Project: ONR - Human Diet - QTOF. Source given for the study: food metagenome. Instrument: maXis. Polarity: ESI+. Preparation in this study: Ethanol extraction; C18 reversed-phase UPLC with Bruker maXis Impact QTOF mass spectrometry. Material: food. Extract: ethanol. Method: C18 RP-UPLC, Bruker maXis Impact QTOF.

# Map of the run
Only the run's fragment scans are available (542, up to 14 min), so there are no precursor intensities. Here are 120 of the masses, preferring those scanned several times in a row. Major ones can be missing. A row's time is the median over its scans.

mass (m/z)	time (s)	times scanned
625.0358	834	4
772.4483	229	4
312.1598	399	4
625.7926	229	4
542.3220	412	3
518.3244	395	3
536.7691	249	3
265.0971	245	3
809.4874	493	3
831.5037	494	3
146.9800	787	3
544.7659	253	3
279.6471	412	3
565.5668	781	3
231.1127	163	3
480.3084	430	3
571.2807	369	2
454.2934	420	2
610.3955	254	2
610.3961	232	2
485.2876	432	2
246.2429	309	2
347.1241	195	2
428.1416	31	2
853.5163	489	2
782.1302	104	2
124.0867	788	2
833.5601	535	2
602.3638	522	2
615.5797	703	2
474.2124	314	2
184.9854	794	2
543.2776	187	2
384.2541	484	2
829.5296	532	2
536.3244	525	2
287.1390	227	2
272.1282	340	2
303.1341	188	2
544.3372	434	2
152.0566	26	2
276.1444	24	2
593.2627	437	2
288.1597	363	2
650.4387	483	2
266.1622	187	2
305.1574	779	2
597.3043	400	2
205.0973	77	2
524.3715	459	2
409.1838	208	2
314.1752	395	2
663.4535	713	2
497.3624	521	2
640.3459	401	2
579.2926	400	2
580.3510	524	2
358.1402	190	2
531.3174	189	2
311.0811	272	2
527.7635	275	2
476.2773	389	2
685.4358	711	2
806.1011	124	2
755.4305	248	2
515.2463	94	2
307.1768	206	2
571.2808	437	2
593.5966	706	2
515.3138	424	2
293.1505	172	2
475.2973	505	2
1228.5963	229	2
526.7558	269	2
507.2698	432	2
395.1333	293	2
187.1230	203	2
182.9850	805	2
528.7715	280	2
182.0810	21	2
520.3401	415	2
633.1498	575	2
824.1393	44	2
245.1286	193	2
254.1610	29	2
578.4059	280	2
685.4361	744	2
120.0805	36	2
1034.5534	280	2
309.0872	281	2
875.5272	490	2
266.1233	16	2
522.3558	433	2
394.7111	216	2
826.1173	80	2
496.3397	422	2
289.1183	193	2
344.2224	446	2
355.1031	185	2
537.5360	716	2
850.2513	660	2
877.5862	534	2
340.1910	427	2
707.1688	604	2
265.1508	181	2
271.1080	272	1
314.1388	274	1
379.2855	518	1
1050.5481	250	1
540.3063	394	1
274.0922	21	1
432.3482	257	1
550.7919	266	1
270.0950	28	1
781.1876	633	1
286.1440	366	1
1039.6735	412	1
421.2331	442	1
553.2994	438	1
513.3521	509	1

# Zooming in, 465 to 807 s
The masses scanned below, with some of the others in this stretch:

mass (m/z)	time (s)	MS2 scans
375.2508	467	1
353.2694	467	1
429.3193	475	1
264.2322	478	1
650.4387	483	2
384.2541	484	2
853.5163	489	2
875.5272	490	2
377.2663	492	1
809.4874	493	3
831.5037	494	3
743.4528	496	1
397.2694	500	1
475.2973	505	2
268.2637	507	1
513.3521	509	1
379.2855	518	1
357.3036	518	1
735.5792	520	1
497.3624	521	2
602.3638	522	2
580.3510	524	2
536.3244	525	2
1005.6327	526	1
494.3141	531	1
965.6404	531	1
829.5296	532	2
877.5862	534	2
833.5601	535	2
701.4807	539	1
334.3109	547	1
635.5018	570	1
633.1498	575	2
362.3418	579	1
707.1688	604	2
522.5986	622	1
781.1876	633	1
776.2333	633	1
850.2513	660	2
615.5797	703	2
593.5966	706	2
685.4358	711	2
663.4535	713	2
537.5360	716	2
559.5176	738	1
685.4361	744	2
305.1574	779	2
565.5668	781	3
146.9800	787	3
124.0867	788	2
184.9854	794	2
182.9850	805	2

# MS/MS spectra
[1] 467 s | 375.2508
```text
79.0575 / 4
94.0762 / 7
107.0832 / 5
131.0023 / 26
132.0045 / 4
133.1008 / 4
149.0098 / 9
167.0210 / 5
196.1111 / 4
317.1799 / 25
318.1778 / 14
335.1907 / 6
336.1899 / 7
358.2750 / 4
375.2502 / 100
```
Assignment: Ion formula C21H36NaO4+; adduct and structure open. Another ion of the same compound would help confirm this.

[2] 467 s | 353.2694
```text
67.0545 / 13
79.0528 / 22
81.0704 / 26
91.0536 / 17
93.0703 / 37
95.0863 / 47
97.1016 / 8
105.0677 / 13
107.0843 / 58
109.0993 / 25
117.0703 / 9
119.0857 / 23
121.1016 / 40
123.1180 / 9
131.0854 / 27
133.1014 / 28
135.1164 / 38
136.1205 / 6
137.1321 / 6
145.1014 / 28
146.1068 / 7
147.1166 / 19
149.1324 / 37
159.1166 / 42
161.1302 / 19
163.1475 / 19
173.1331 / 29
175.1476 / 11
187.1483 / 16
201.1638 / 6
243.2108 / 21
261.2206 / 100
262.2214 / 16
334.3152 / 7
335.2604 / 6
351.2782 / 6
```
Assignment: [M+H]+ of MG 18:3, C21H36O4. (p = 0.92)

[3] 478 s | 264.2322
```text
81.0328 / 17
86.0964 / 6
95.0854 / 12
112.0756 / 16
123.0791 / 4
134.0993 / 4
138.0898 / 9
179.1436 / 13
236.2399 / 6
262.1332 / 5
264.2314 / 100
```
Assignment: Assigned product ions: 112.0756 C6H10NO+, 81.0328 C5H5O+. Tentatively the lipid FA 12:2 amide of piperidine (C17H29NO, [M+H]+). (p = 0.63)

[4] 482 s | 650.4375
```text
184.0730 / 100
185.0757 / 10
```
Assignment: Tentatively the lipid PC 25:1;O (C33H64NO9P, [M+H]+). This scan alone may not settle the call. (p = 0.64)

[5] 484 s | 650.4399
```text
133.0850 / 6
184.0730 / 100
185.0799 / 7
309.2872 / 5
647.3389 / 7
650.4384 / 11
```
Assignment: Likely the lipid PC 25:1;O (C33H64NO9P, [M+H]+). (p = 0.82)

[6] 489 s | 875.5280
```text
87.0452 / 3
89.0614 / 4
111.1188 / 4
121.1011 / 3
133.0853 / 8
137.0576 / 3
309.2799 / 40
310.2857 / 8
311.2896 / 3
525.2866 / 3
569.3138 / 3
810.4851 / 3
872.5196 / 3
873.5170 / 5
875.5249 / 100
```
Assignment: Fragments with one fitting formula: 133.0853 C6H13O3+, 121.1011 C9H13+.

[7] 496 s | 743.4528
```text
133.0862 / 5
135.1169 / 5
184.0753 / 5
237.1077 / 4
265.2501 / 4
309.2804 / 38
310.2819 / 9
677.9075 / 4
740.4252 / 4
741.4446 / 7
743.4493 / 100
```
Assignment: Fragments with one fitting formula: 135.1169 C10H15+, 133.0862 C6H13O3+.

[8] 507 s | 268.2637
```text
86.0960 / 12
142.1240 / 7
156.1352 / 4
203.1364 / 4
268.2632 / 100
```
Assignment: Ion C17H34NO+, likely [M+H]+ of C17H33NO; structure open.

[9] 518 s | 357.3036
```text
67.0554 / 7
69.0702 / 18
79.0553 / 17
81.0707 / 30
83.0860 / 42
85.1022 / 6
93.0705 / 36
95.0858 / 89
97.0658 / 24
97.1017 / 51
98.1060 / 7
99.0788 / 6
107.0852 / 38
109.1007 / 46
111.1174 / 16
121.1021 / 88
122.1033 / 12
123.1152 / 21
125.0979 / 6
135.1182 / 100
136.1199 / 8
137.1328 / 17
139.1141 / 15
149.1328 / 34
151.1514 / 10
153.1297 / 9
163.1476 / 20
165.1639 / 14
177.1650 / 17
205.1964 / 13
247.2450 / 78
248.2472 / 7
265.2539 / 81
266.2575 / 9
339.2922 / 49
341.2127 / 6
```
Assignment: Losses from the precursor: H2O to 339.2922. Fragments with one fitting formula: 165.1639 C12H21+, 109.1007 C8H13+, 107.0852 C8H11+, 95.0858 C7H11+, 69.0702 C5H9+.

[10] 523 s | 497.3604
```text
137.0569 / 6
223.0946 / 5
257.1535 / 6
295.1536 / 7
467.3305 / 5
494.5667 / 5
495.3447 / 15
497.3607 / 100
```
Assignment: Fragment formulas: 257.1535 C17H21O2+, 223.0946 C10H16NaO4+, 137.0569 C6H10NaO2+. Tentative composition C30H50NaO4+.

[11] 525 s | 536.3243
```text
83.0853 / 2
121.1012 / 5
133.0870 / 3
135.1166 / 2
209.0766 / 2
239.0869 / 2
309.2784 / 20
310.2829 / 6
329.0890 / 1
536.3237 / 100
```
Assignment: Fragments with one fitting formula: 135.1166 C10H15+, 121.1012 C9H13+, 83.0853 C6H11+.

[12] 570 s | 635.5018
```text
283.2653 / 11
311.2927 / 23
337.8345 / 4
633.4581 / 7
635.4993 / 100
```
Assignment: Tentative composition C40H68NaO4+.

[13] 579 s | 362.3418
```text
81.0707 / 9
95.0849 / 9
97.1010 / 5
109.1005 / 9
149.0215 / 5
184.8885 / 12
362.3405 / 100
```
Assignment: Fragments: 109.1005 C8H13+, 95.0849 C7H11+, 81.0707 C6H9+. Tentative composition C24H44NO+. (p = 0.71)

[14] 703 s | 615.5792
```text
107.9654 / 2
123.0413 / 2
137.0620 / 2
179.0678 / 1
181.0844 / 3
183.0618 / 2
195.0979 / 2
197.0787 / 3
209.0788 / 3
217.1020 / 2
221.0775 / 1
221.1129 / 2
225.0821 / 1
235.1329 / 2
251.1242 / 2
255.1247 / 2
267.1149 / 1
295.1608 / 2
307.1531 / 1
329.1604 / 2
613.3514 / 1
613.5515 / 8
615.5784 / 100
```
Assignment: Ion formula C38H76N2NaO2+; adduct and structure open. Another ion of the same compound would help confirm this.

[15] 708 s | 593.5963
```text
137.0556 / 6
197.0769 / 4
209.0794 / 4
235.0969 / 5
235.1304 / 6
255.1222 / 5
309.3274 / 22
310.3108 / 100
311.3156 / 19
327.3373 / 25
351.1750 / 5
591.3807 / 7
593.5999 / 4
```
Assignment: Tentative composition C38H77N2O2+. The call may need more than this one scan. (p = 0.71).
Structure candidates for C38H76N2O2 [M+H]+, most likely first:
CCCCCCCCCCCCCCCCCC(=O)NCCNC(=O)CCCCCCCCCCCCCCCCC, p=41%
other, p=59%

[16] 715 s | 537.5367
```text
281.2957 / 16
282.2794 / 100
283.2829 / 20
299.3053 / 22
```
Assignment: Tentatively N-[2-(hexadecanoylamino)ethyl]hexadecanamide, CCCCCCCCCCCCCCCC(=O)NCCNC(=O)CCCCCCCCCCCCCCC or a related isomer (C34H68N2O2, [M+H]+). (p = 0.68) Likely class: Fatty Acyls.

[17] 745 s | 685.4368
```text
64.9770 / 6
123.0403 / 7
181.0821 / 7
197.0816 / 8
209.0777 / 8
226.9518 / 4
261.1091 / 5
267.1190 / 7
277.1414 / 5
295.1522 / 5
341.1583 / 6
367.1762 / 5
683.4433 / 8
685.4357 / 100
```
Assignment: Likely siloxane background ion. This scan alone may not settle the call. (p = 0.93)

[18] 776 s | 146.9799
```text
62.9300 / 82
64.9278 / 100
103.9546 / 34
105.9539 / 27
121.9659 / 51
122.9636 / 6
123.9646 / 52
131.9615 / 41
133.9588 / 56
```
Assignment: Likely inorganic or metal-containing ion. (p = 0.80)

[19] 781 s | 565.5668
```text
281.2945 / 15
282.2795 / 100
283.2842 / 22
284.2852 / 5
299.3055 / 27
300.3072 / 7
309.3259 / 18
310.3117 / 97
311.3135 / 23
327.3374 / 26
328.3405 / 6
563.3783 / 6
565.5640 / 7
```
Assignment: Tentative composition C36H73N2O2+. The call may need more than this one scan. (p = 0.83).
Structure candidates for C36H72N2O2 [M+H]+, most likely first:
N-[2-(hexadecanoylamino)ethyl]octadecanamide, CCCCCCCCCCCCCCCCCC(=O)NCCNC(=O)CCCCCCCCCCCCCCC, p=11%
CCCCCCCCCCCCCCCC(=O)NCCN(CC)C(=O)CCCCCCCCCCCCCCC (in silico), p=5%
other, p=84%

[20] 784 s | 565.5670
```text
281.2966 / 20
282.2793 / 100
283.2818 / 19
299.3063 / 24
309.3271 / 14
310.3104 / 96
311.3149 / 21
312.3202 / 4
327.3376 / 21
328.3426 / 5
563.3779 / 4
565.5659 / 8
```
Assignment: Tentatively N-[2-(hexadecanoylamino)ethyl]octadecanamide, CCCCCCCCCCCCCCCCCC(=O)NCCNC(=O)CCCCCCCCCCCCCCC or a related isomer (C36H72N2O2, [M+H]+). (p = 0.52). Likely class: Fatty Acyls.
Structure candidates for C36H72N2O2 [M+H]+, most likely first:
N-[2-(hexadecanoylamino)ethyl]octadecanamide, CCCCCCCCCCCCCCCCCC(=O)NCCNC(=O)CCCCCCCCCCCCCCC, p=43%
other, p=57%

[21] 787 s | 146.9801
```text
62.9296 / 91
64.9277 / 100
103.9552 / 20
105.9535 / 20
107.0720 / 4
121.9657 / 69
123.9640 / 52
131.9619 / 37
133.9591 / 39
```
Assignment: Likely inorganic or metal-containing ion. (p = 0.80)

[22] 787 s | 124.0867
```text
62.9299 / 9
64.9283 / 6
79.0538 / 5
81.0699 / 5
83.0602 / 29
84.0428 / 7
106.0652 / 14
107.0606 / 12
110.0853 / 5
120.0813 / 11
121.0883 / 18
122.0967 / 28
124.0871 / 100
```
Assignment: Ion formula C6H10N3+; adduct and structure open.

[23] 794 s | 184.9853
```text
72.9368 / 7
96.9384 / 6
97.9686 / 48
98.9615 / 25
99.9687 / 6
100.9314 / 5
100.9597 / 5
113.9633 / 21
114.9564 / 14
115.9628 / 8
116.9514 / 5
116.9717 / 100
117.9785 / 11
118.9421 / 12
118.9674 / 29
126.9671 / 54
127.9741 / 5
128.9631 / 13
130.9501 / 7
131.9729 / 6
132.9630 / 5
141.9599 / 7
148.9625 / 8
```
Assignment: Likely inorganic or metal-containing ion. (p = 0.80)

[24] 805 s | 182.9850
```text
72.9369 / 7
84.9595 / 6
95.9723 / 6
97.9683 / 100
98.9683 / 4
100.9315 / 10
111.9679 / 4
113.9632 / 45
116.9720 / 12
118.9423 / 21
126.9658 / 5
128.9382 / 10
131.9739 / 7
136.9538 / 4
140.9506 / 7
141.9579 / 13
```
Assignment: Likely inorganic or metal-containing ion. (p = 0.80)

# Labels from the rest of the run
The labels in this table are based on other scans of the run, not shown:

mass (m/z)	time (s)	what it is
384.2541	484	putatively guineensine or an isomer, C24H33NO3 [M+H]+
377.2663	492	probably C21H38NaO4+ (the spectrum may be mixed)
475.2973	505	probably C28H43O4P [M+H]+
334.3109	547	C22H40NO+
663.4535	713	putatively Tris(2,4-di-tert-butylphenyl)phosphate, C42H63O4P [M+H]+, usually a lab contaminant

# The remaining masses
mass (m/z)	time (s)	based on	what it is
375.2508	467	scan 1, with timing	probably [M+Na]+ of the molecule that gives 353.2694 (MG 18:3)
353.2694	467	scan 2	MG 18:3, C21H36O4 [M+H]+
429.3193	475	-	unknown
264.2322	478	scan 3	tentatively FA 12:2 amide of piperidine, C17H29NO [M+H]+
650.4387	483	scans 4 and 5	likely PC 25:1;O, C33H64NO9P [M+H]+
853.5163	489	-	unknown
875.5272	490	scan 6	unknown
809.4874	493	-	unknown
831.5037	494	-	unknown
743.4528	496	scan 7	unknown
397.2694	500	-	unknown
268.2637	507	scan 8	probably C17H33NO [M+H]+
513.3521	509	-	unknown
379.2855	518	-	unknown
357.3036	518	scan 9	unknown
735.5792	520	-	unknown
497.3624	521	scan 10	tentatively C30H50NaO4+
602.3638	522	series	probably an ethoxylated polymer, one of a series with steps of C2H4O
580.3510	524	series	probably an ethoxylated polymer, one of a series with steps of C2H4O
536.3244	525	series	probably an ethoxylated polymer, one of a series with steps of C2H4O
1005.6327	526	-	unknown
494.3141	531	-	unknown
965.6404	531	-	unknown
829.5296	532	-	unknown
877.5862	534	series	probably an ethoxylated polymer, one of a series with steps of C2H4O
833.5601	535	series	probably an ethoxylated polymer, one of a series with steps of C2H4O
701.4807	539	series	probably an ethoxylated polymer, one of a series with steps of C2H4O
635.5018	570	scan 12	tentatively C40H68NaO4+
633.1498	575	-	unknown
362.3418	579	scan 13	tentatively C24H44NO+
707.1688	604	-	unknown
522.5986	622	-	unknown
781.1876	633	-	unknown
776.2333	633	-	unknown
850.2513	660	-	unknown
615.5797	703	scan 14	probably C38H76N2NaO2+
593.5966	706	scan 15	tentatively C38H77N2O2+
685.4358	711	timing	probably [M+Na]+ of the molecule that gives 663.4535 (putatively Tris(2,4-di-tert-butylphenyl)phosphate), usually a lab contaminant
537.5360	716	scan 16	tentatively N-[2-(hexadecanoylamino)ethyl]hexadecanamide or an isomer, C34H68N2O2 [M+H]+, usually a lab contaminant
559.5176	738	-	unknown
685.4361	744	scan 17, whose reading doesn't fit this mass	unknown
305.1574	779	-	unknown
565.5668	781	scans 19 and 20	tentatively N-[2-(hexadecanoylamino)ethyl]octadecanamide or an isomer, C36H72N2O2 [M+H]+, usually a lab contaminant
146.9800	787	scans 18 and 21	probably an inorganic or metal-containing ion
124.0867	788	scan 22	probably C6H10N3+
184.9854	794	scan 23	probably an inorganic or metal-containing ion
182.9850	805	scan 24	probably an inorganic or metal-containing ion

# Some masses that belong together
- At 467 s, 2 masses probably come from one molecule, MG 18:3 (C21H36O4): 353.2694 [M+H]+ and 375.2508 [M+Na]+.
- At 713 s, 2 masses probably come from one molecule, putatively Tris(2,4-di-tert-butylphenyl)phosphate (C42H63O4P), usually a lab contaminant: 663.4535 [M+H]+ and 685.4358 [M+Na]+.